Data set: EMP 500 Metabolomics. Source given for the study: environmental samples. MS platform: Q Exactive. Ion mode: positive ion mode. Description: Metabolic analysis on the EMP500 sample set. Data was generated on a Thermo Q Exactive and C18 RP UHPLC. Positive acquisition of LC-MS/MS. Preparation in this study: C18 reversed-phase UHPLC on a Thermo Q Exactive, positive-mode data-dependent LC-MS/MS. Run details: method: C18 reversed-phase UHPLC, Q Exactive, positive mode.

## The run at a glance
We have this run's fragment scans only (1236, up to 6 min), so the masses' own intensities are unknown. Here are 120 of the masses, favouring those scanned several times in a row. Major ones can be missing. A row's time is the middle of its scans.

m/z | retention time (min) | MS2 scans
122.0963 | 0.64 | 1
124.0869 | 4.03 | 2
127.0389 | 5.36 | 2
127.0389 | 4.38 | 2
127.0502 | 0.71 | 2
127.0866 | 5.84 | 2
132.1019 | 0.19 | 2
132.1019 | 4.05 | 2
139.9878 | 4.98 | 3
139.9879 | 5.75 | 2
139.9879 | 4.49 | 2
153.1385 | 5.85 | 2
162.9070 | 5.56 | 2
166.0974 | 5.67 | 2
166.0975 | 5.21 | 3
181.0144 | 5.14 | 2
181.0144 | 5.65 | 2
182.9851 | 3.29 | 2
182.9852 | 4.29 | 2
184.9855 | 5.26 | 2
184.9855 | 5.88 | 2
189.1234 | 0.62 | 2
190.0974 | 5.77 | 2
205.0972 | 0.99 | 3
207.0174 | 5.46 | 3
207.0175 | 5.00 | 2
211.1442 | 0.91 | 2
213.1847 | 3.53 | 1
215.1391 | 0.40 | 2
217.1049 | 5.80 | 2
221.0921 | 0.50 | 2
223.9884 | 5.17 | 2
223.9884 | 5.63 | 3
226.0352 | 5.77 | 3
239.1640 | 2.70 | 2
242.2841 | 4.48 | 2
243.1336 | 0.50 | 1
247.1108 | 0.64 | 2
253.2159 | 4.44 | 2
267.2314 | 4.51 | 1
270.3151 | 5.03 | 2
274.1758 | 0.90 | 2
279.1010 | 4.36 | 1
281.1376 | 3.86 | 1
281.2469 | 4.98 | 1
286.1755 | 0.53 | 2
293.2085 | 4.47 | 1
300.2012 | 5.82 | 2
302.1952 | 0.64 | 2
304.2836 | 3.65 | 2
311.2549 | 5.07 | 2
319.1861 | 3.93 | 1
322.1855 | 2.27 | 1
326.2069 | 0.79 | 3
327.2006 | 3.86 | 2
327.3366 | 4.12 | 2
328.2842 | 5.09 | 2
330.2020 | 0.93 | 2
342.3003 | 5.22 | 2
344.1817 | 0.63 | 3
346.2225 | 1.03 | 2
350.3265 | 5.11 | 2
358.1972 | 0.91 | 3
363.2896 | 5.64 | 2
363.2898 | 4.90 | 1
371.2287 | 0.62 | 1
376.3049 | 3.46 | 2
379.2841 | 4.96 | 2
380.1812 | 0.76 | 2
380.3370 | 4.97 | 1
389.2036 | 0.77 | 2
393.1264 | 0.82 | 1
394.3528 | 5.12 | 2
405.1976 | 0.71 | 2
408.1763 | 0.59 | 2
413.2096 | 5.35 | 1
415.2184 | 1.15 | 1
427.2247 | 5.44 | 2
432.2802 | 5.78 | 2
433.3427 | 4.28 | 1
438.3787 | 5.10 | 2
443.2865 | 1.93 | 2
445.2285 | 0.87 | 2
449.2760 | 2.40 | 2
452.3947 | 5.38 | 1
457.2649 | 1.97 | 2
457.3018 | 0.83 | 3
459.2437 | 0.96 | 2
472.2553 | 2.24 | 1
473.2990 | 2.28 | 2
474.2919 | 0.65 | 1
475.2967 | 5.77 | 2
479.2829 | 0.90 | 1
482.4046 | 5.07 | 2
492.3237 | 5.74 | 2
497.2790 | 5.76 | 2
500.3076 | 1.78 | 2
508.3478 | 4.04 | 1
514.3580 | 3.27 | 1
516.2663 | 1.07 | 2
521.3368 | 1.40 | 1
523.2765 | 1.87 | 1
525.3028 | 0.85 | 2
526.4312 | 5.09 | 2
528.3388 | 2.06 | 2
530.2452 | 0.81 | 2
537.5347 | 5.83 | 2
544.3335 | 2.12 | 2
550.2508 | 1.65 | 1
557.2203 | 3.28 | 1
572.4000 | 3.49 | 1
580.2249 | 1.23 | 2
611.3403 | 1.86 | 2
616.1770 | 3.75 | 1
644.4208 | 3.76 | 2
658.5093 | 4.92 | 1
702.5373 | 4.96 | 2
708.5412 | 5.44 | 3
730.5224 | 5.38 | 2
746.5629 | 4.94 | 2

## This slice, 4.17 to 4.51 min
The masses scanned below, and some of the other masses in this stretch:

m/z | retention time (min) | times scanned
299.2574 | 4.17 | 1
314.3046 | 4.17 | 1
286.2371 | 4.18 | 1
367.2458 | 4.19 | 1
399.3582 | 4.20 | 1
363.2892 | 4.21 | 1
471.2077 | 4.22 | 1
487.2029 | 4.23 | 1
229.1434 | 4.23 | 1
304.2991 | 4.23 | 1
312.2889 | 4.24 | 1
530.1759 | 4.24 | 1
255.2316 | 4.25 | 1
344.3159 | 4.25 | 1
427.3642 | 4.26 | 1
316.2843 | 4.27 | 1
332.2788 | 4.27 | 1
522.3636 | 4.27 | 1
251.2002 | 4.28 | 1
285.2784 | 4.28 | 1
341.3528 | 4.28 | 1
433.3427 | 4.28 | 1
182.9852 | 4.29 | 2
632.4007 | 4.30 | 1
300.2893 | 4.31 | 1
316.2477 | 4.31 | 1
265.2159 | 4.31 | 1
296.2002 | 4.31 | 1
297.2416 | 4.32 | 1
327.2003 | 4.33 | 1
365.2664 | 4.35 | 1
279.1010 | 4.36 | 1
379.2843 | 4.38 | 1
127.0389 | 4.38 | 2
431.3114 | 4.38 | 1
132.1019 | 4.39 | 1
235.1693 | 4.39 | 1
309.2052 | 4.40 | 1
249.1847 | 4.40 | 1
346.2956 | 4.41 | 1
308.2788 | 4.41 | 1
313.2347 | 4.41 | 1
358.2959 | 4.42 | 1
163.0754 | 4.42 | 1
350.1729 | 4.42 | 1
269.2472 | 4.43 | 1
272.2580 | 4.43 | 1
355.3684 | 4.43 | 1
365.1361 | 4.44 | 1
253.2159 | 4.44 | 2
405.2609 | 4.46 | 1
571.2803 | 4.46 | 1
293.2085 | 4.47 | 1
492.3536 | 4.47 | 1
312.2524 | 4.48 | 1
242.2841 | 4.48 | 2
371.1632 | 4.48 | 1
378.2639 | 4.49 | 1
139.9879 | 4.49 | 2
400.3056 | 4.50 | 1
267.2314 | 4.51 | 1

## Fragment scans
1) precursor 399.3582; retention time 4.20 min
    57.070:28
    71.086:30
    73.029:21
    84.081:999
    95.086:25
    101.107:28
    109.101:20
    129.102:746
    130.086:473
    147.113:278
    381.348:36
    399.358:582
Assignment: [M+H]+, C23H46N2O3, CCCCCCCCCCCCCCCCC(=O)NC(CCCCN)C(=O)O, Lys-C17:0 [level 2] Chain isomers are possible.
Assigned peaks: 84.081: C5H10N+; 95.086: C7H11+; 101.107: C5H13N2+; 109.101: C8H13+; 129.102: C6H13N2O+; 130.086: C6H12NO2+; 147.113: C6H15N2O2+; 381.348: C23H45N2O2+ (H2O lost); 399.358: C23H47N2O3+ precursor

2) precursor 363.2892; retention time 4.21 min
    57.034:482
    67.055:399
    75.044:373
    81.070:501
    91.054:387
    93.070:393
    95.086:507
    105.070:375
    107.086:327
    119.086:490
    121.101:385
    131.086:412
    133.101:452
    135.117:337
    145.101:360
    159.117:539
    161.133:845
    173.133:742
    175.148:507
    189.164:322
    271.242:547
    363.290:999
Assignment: Level 4: C23H39O3+.
Assigned peaks: 57.034: C3H5O+; 67.055: C5H7+; 75.044: C3H7O2+; 81.070: C6H9+; 91.054: C7H7+; 93.070: C7H9+; 95.086: C7H11+; 105.070: C8H9+; 107.086: C8H11+; 119.086: C9H11+; 121.101: C9H13+; 131.086: C10H11+; 133.101: C10H13+; 135.117: C10H15+; 145.101: C11H13+; 159.117: C12H15+; 161.133: C12H17+; 173.133: C13H17+; 175.148: C13H19+; 189.164: C14H21+; 271.242: C20H31+ (C3H8O3 lost); 363.290: C23H39O3+ precursor

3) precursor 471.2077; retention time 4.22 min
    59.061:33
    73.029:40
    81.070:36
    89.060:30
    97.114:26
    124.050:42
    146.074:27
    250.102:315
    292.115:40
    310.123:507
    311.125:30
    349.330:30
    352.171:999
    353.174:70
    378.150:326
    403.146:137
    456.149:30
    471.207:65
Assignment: Likely formula C29H27FN2O3 ([M+H]+, ion C29H28FN2O3+). Class: Pyrroles.
Assigned peaks: 73.029: C3H5O2+; 250.102: C17H13FN+; 403.146: C24H20FN2O3+ (C5H8 lost); 471.207: C29H28FN2O3+ precursor
Ranked candidates for C29H27FN2O3 [M+H]+: CC(C)c1c(C(=O)Nc2ccccc2)c(-c2ccccc2)c(-c2ccc(F)cc2)n1CCC(=O)O (in silico) 0.16; none of these 0.84

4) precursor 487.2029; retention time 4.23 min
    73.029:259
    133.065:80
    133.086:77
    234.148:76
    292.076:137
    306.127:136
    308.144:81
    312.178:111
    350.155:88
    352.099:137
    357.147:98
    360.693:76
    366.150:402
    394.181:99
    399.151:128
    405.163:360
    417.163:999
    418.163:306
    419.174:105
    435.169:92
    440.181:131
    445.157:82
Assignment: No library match. No formula scored well. Small ions: 133.086 C6H13O3+, 73.029 C3H5O2+.

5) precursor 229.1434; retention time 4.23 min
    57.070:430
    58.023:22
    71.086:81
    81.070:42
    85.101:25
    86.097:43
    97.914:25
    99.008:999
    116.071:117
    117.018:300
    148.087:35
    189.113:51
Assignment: Likely formula C12H20O4 ([M+H]+, ion C12H21O4+).
Assigned peaks: 57.070: C4H9+; 71.086: C5H11+; 81.070: C6H9+; 99.008: C4H3O3+; 117.018: C4H5O4+; 189.113: C9H17O4+ (C3H4 lost)

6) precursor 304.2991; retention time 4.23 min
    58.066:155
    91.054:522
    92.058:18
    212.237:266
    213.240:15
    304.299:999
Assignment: [M]+ of C21H38N: Benzododecinium, CCCCCCCCCCCC[N+](C)(C)Cc1ccccc1, or an isomer much like it. Class: Benzene and substituted derivatives.
Assigned peaks: 58.066: C3H8N+; 91.054: C7H7+; 212.237: C14H30N+ (C7H8 lost); 304.299: C21H38N+ precursor

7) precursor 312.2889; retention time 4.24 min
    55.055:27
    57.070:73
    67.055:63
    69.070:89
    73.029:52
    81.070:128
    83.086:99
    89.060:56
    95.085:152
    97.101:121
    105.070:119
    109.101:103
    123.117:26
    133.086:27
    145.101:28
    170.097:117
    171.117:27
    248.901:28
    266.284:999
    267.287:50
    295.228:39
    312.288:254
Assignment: Likely formula C19H37NO2 ([M+H]+, ion C19H38NO2+). Class: Carboxylic acids and derivatives.
Assigned peaks: 57.070: C4H9+; 67.055: C5H7+; 69.070: C5H9+; 73.029: C3H5O2+; 81.070: C6H9+; 83.086: C6H11+; 95.085: C7H11+; 97.101: C7H13+; 105.070: C8H9+; 109.101: C8H13+; 266.284: C18H36N+ (CH2O2 lost); 312.288: C19H38NO2+ precursor

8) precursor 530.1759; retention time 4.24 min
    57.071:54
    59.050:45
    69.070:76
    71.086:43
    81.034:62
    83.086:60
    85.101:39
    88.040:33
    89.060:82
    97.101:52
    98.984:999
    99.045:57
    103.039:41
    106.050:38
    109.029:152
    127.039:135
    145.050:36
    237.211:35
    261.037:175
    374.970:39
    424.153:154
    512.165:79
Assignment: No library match. Ranked ion formulas (unconfirmed): C21H34NNaO11P+ 0.20. Small ions: 127.039 C6H7O3+, 109.029 C6H5O2+, 99.045 C5H7O2+, 97.101 C7H13+, 89.060 C4H9O2+, 83.086 C6H11+, 81.034 C5H5O+, 69.070 C5H9+, 57.071 C4H9+.

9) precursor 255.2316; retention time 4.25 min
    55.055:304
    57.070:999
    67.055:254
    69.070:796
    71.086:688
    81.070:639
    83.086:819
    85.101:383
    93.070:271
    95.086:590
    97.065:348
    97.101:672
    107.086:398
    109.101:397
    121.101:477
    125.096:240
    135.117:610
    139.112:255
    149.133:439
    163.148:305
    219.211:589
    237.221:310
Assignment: Composition C16H31O2+; not identified further. Class: Fatty Acyls.
Assigned peaks: 55.055: C4H7+; 57.070: C4H9+; 67.055: C5H7+; 69.070: C5H9+; 71.086: C5H11+; 81.070: C6H9+; 83.086: C6H11+; 85.101: C6H13+; 93.070: C7H9+; 95.086: C7H11+; 97.065: C6H9O+; 97.101: C7H13+; 107.086: C8H11+; 109.101: C8H13+; 121.101: C9H13+; 125.096: C8H13O+; 135.117: C10H15+; 139.112: C9H15O+; 219.211: C16H27+ (2 H2O lost); 237.221: C16H29O+ (H2O lost)

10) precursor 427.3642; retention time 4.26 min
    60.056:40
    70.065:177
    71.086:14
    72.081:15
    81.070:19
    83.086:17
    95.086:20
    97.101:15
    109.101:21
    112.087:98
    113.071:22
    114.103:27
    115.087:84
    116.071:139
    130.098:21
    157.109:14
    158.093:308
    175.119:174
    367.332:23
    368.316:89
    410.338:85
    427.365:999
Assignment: Likely formula C23H46N4O3 ([M+H]+, ion C23H47N4O3+).
Assigned peaks: 70.065: C4H8N+; 71.086: C5H11+; 72.081: C4H10N+; 81.070: C6H9+; 83.086: C6H11+; 95.086: C7H11+; 97.101: C7H13+; 109.101: C8H13+; 112.087: C5H10N3+; 113.071: C5H9N2O+; 114.103: C5H12N3+; 115.087: C5H11N2O+; 116.071: C5H10NO2+; 130.098: C5H12N3O+; 157.109: C6H13N4O+; 158.093: C6H12N3O2+; 175.119: C6H15N4O2+; 367.332: C22H43N2O2+ (CH4N2O lost); 368.316: C22H42NO3+ (CH5N3 lost); 410.338: C23H44N3O3+ (NH3 lost); 427.365: C23H47N4O3+ precursor
Ranked candidates for C23H46N4O3 [M+H]+: CCCCCCCCCCCCCCCCC(=O)NC(CCCNC(=N)N)C(=O)O (in silico) 0.12; none of these 0.88

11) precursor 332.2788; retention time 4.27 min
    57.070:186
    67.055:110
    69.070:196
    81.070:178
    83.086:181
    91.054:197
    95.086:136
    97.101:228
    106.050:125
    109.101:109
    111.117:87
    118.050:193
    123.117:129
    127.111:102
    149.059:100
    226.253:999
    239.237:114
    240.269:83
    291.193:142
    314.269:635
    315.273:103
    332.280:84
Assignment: Best ion formula, uncertain: C18H38NO4+.
Assigned peaks: 57.070: C4H9+; 67.055: C5H7+; 69.070: C5H9+; 81.070: C6H9+; 83.086: C6H11+; 91.054: C7H7+; 95.086: C7H11+; 97.101: C7H13+; 106.050: C3H8NO3+; 109.101: C8H13+; 111.117: C8H15+; 118.050: C4H8NO3+; 123.117: C9H15+; 127.111: C8H15O+; 226.253: C15H32N+; 239.237: C16H31O+ (C2H7NO3 lost); 240.269: C16H34N+ (C2H4O4 lost); 314.269: C18H36NO3+ (H2O lost); 332.280: C18H38NO4+ precursor

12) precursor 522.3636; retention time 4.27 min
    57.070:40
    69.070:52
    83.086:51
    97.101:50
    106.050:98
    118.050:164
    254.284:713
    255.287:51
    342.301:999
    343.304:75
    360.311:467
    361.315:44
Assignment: Likely formula C26H51NO9 ([M+H]+, ion C26H52NO9+).
Assigned peaks: 69.070: C5H9+; 83.086: C6H11+; 97.101: C7H13+; 106.050: C3H8NO3+; 118.050: C4H8NO3+; 254.284: C17H36N+; 342.301: C20H40NO3+; 360.311: C20H42NO4+

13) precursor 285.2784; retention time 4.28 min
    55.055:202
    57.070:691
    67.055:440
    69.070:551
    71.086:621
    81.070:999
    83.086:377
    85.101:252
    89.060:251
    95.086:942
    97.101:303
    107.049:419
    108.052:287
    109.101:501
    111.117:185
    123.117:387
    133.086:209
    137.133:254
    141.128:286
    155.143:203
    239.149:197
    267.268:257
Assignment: Likely formula C18H36O2 ([M+H]+, ion C18H37O2+).
Assigned peaks: 55.055: C4H7+; 57.070: C4H9+; 67.055: C5H7+; 69.070: C5H9+; 71.086: C5H11+; 81.070: C6H9+; 83.086: C6H11+; 85.101: C6H13+; 95.086: C7H11+; 97.101: C7H13+; 109.101: C8H13+; 111.117: C8H15+; 123.117: C9H15+; 137.133: C10H17+; 141.128: C9H17O+; 155.143: C10H19O+; 267.268: C18H35O+ (H2O lost)

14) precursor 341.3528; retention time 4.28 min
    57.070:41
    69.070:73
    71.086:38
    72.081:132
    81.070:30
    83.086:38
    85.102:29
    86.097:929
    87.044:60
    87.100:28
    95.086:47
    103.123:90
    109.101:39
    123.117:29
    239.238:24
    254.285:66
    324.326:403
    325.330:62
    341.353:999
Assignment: Likely formula C21H44N2O ([M+H]+, ion C21H45N2O+). Class: Fatty Acyls.
Assigned peaks: 57.070: C4H9+; 69.070: C5H9+; 71.086: C5H11+; 72.081: C4H10N+; 83.086: C6H11+; 86.097: C5H12N+; 95.086: C7H11+; 103.123: C5H15N2+; 109.101: C8H13+; 254.285: C17H36N+ (C4H9NO lost); 324.326: C21H42NO+ (NH3 lost); 341.353: C21H45N2O+ precursor
Ranked candidates for C21H44N2O [M+H]+: N-(5-aminopentyl)hexadecanamide, CCCCCCCCCCCCCCCC(=O)NCCCCCN (in silico) 0.11; none of these 0.89

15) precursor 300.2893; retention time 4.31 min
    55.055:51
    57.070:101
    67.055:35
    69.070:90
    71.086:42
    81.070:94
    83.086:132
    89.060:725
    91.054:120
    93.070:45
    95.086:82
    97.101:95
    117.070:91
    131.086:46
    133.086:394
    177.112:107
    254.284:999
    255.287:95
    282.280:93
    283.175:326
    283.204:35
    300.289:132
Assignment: Likely formula C18H37NO2 ([M+H]+, ion C18H38NO2+).
Assigned peaks: 55.055: C4H7+; 57.070: C4H9+; 69.070: C5H9+; 71.086: C5H11+; 81.070: C6H9+; 83.086: C6H11+; 91.054: C7H7+; 93.070: C7H9+; 95.086: C7H11+; 97.101: C7H13+; 254.284: C17H36N+ (CH2O2 lost); 282.280: C18H36NO+ (H2O lost); 300.289: C18H38NO2+ precursor
Ranked candidates for C18H37NO2 [M+H]+: 2-aminooctadecanoic acid, CCCCCCCCCCCCCCCCC(N)C(=O)O 0.40; 2-amino-16-methylheptadecanoic acid, CC(C)CCCCCCCCCCCCCC(N)C(=O)O 0.07; none of these 0.53

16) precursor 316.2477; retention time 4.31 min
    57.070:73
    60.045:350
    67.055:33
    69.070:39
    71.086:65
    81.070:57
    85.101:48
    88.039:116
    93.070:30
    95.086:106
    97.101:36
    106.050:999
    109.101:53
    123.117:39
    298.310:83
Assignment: C17H33NO4, [M+H]+, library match (level 2). SMILES C(=O)(O)C(CO)NC(=O)CCCCCCCCCCCCC Branching and double-bond position are not determined by this spectrum.
Assigned peaks: 57.070: C4H9+; 60.045: C2H6NO+; 67.055: C5H7+; 69.070: C5H9+; 71.086: C5H11+; 81.070: C6H9+; 85.101: C6H13+; 88.039: C3H6NO2+; 95.086: C7H11+; 97.101: C7H13+; 106.050: C3H8NO3+; 109.101: C8H13+; 123.117: C9H15+

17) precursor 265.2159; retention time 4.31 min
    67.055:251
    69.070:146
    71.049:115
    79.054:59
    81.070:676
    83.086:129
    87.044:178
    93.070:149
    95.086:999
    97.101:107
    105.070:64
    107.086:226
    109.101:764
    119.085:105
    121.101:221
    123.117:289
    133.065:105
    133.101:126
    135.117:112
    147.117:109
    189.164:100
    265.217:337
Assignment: Composition C17H29O2+; not identified further.
Assigned peaks: 67.055: C5H7+; 69.070: C5H9+; 71.049: C4H7O+; 79.054: C6H7+; 81.070: C6H9+; 83.086: C6H11+; 87.044: C4H7O2+; 93.070: C7H9+; 95.086: C7H11+; 97.101: C7H13+; 105.070: C8H9+; 107.086: C8H11+; 109.101: C8H13+; 119.085: C9H11+; 121.101: C9H13+; 123.117: C9H15+; 133.065: C9H9O+; 133.101: C10H13+; 135.117: C10H15+; 147.117: C11H15+; 189.164: C14H21+ (C3H8O2 lost); 265.217: C17H29O2+ precursor

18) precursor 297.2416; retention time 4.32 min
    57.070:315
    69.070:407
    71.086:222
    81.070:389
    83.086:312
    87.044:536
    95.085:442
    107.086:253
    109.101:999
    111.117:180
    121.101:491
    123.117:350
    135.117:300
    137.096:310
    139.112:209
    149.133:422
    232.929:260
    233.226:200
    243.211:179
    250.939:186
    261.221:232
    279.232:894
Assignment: Best ion formula, uncertain: C18H33O3+.
Assigned peaks: 57.070: C4H9+; 69.070: C5H9+; 71.086: C5H11+; 81.070: C6H9+; 83.086: C6H11+; 87.044: C4H7O2+; 95.085: C7H11+; 107.086: C8H11+; 109.101: C8H13+; 111.117: C8H15+; 121.101: C9H13+; 123.117: C9H15+; 135.117: C10H15+; 137.096: C9H13O+; 139.112: C9H15O+; 149.133: C11H17+; 233.226: C17H29+ (CH2O2 + H2O lost); 243.211: C18H27+ (3 H2O lost); 261.221: C18H29O+ (2 H2O lost); 279.232: C18H31O2+ (H2O lost)

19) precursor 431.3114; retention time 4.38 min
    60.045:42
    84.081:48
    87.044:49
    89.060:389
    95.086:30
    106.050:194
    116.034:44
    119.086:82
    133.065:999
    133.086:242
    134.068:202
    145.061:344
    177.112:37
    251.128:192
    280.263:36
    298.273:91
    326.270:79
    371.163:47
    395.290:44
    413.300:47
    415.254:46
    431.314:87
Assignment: Likely formula C22H42N2O6 ([M+H]+, ion C22H43N2O6+). Class: Carboxylic acids and derivatives.
Assigned peaks: 60.045: C2H6NO+; 84.081: C5H10N+; 87.044: C4H7O2+; 106.050: C3H8NO3+; 116.034: C4H6NO3+; 119.086: C9H11+; 133.065: C9H9O+; 145.061: C5H9N2O3+; 298.273: C18H36NO2+; 326.270: C19H36NO3+; 395.290: C22H39N2O4+ (2 H2O lost); 413.300: C22H41N2O5+ (H2O lost); 431.314: C22H43N2O6+ precursor
Ranked candidates for C22H42N2O6 [M+H]+: N-3-hydroxy-13-methyl-hexadecanoyl glycyl-serine, CC(C)CCCCCCCCCCCC(O)CC(=O)NCC(=O)NC(CO)C(=O)O 0.18; CCCCCCCCCCCCCCC(O)CC(=O)NCC(=O)NC(CO)C(=O)O (in silico) 0.06; none of these 0.76

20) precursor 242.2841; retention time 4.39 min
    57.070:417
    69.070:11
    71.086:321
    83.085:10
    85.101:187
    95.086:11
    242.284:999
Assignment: Composition C16H36N+; not identified further. Class: Organonitrogen compounds.
Assigned peaks: 57.070: C4H9+; 71.086: C5H11+; 85.101: C6H13+; 242.284: C16H36N+ precursor

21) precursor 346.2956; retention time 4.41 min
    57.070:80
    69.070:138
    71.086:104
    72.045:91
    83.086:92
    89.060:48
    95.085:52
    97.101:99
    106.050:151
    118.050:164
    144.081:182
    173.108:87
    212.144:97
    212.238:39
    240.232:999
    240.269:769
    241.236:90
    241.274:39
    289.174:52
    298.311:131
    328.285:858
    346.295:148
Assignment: Likely formula C19H39NO4 ([M+H]+, ion C19H40NO4+).
Assigned peaks: 57.070: C4H9+; 69.070: C5H9+; 71.086: C5H11+; 72.045: C3H6NO+; 83.086: C6H11+; 95.085: C7H11+; 97.101: C7H13+; 106.050: C3H8NO3+; 118.050: C4H8NO3+; 240.232: C15H30NO+; 240.269: C16H34N+; 328.285: C19H38NO3+ (H2O lost); 346.295: C19H40NO4+ precursor

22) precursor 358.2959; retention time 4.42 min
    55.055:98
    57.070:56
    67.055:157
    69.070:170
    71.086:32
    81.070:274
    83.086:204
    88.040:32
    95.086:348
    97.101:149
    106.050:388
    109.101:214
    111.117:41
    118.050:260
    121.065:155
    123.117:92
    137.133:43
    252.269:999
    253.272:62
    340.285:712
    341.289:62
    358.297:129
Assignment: Composition C20H40NO4+; not identified further.
Assigned peaks: 55.055: C4H7+; 57.070: C4H9+; 67.055: C5H7+; 69.070: C5H9+; 81.070: C6H9+; 83.086: C6H11+; 95.086: C7H11+; 97.101: C7H13+; 106.050: C3H8NO3+; 109.101: C8H13+; 111.117: C8H15+; 118.050: C4H8NO3+; 121.065: C8H9O+; 123.117: C9H15+; 137.133: C10H17+; 252.269: C17H34N+; 340.285: C20H38NO3+ (H2O lost); 358.297: C20H40NO4+ precursor

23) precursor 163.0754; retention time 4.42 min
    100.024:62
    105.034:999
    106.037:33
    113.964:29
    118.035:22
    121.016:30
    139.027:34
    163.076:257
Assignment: Composition C10H11O2+; not identified further.
Assigned peaks: 105.034: C7H5O+ (C3H6O lost); 163.076: C10H11O2+ precursor
Ranked candidates for C10H10O2 [M+H]+: Benzoylacetone, CC(=O)CC(=O)c1ccccc1 0.41; Allyl benzoate, C=CCOC(=O)c1ccccc1 0.10; none of these 0.49

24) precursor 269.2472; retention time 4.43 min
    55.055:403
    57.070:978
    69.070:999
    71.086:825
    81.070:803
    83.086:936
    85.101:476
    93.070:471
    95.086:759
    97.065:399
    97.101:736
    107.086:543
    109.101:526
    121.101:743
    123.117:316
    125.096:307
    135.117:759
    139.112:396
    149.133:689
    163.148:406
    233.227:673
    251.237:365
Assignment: Composition C17H33O2+; not identified further. Class: Fatty Acyls.
Assigned peaks: 55.055: C4H7+; 57.070: C4H9+; 69.070: C5H9+; 71.086: C5H11+; 81.070: C6H9+; 83.086: C6H11+; 85.101: C6H13+; 93.070: C7H9+; 95.086: C7H11+; 97.065: C6H9O+; 97.101: C7H13+; 107.086: C8H11+; 109.101: C8H13+; 121.101: C9H13+; 123.117: C9H15+; 125.096: C8H13O+; 135.117: C10H15+; 139.112: C9H15O+; 233.227: C17H29+ (2 H2O lost); 251.237: C17H31O+ (H2O lost)
Ranked candidates for C17H34O3 [M+H-H2O]+: methyl 7-hydroxyhexadecanoate, CCCCCCCCCC(O)CCCCCC(=O)OC 0.07; methyl 10-hydroxyhexadecanoate, CCCCCCC(O)CCCCCCCCC(=O)OC 0.07; methyl 8-hydroxyhexadecanoate, CCCCCCCCC(O)CCCCCCC(=O)OC 0.06; methyl 6-hydroxyhexadecanoate, CCCCCCCCCCC(O)CCCCC(=O)OC 0.05; methyl 9-hydroxyhexadecanoate, CCCCCCCC(O)CCCCCCCC(=O)OC 0.03; none of these 0.72

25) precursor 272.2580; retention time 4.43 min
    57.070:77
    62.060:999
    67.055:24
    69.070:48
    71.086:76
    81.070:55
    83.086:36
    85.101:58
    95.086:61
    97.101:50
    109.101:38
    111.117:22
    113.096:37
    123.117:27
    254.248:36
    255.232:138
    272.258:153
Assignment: [M+H]+ of NAE 14:0, C16H33NO2 (rule-based lipid annotation).
Assigned peaks: 57.070: C4H9+; 62.060: C2H8NO+; 69.070: C5H9+; 71.086: C5H11+; 81.070: C6H9+; 85.101: C6H13+; 95.086: C7H11+; 97.101: C7H13+; 255.232: C16H31O2+ (NH3 lost); 272.258: C16H34NO2+ precursor

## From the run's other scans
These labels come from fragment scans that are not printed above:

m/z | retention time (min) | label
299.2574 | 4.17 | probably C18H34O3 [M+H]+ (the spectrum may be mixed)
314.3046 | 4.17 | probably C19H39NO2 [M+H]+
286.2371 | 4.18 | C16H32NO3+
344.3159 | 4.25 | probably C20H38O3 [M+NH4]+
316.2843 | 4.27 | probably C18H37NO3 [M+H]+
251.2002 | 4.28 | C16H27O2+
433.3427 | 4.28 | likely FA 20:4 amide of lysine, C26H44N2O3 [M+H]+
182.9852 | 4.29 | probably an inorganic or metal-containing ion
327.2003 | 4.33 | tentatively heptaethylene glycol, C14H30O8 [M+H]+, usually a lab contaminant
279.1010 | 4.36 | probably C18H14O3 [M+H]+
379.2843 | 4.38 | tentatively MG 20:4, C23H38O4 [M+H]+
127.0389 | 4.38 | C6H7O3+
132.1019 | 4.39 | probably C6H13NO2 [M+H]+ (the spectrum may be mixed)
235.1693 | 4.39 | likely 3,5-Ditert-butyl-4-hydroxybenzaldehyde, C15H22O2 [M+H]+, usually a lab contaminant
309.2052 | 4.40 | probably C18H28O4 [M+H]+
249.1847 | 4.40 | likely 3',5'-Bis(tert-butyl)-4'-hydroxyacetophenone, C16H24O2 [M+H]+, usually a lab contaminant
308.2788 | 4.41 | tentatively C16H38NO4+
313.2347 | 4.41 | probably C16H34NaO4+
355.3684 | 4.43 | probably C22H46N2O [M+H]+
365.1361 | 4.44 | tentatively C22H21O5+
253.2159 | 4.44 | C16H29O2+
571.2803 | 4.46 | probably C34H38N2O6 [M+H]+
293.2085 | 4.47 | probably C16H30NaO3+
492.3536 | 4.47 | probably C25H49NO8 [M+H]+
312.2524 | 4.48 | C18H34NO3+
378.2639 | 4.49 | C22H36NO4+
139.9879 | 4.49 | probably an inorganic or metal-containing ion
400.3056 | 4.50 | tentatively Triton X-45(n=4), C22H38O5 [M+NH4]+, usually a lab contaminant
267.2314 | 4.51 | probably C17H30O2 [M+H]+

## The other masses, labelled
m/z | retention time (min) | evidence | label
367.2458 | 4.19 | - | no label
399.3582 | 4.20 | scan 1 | putatively Lys-C17:0 or an isomer, C23H46N2O3 [M+H]+
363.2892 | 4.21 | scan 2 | C23H39O3+
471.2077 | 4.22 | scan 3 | probably C29H27FN2O3 [M+H]+
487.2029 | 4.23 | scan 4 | no label
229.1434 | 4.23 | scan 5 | probably C12H20O4 [M+H]+
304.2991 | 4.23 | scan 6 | Benzododecinium or an isomer, C21H38N [M]+, usually a lab contaminant
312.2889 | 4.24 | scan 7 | probably C19H37NO2 [M+H]+
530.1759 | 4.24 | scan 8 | no label
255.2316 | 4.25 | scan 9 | C16H31O2+
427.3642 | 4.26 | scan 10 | probably C23H46N4O3 [M+H]+
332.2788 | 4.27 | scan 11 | tentatively C18H38NO4+
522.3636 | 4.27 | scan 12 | probably C26H51NO9 [M+H]+
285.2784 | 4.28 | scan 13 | probably C18H36O2 [M+H]+
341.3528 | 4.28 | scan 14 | probably C21H44N2O [M+H]+
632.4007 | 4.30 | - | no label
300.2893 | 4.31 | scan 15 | probably C18H37NO2 [M+H]+
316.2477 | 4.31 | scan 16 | putatively CCCCCCCCCCCCCC(=O)NC(CO)C(=O)O or an isomer, C17H33NO4 [M+H]+
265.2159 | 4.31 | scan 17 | C17H29O2+
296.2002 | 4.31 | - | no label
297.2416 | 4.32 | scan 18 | tentatively C18H33O3+
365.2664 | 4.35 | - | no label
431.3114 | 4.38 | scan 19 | probably C22H42N2O6 [M+H]+
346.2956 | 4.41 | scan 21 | probably C19H39NO4 [M+H]+
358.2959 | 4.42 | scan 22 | C20H40NO4+
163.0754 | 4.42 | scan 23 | C10H11O2+
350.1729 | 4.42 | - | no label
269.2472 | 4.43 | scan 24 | C17H33O2+
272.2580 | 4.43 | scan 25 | NAE 14:0, C16H33NO2 [M+H]+
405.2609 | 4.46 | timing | probably [M+Na]+ of the molecule that gives 400.3056 (tentatively Triton X-45(n=4)), usually a lab contaminant
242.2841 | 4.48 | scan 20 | C16H36N+
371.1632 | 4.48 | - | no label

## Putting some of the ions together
- At 4.50 min, 2 masses probably come from one molecule, tentatively Triton X-45(n=4) (C22H38O5), usually a lab contaminant: 400.3056 [M+NH4]+ and 405.2609 [M+Na]+.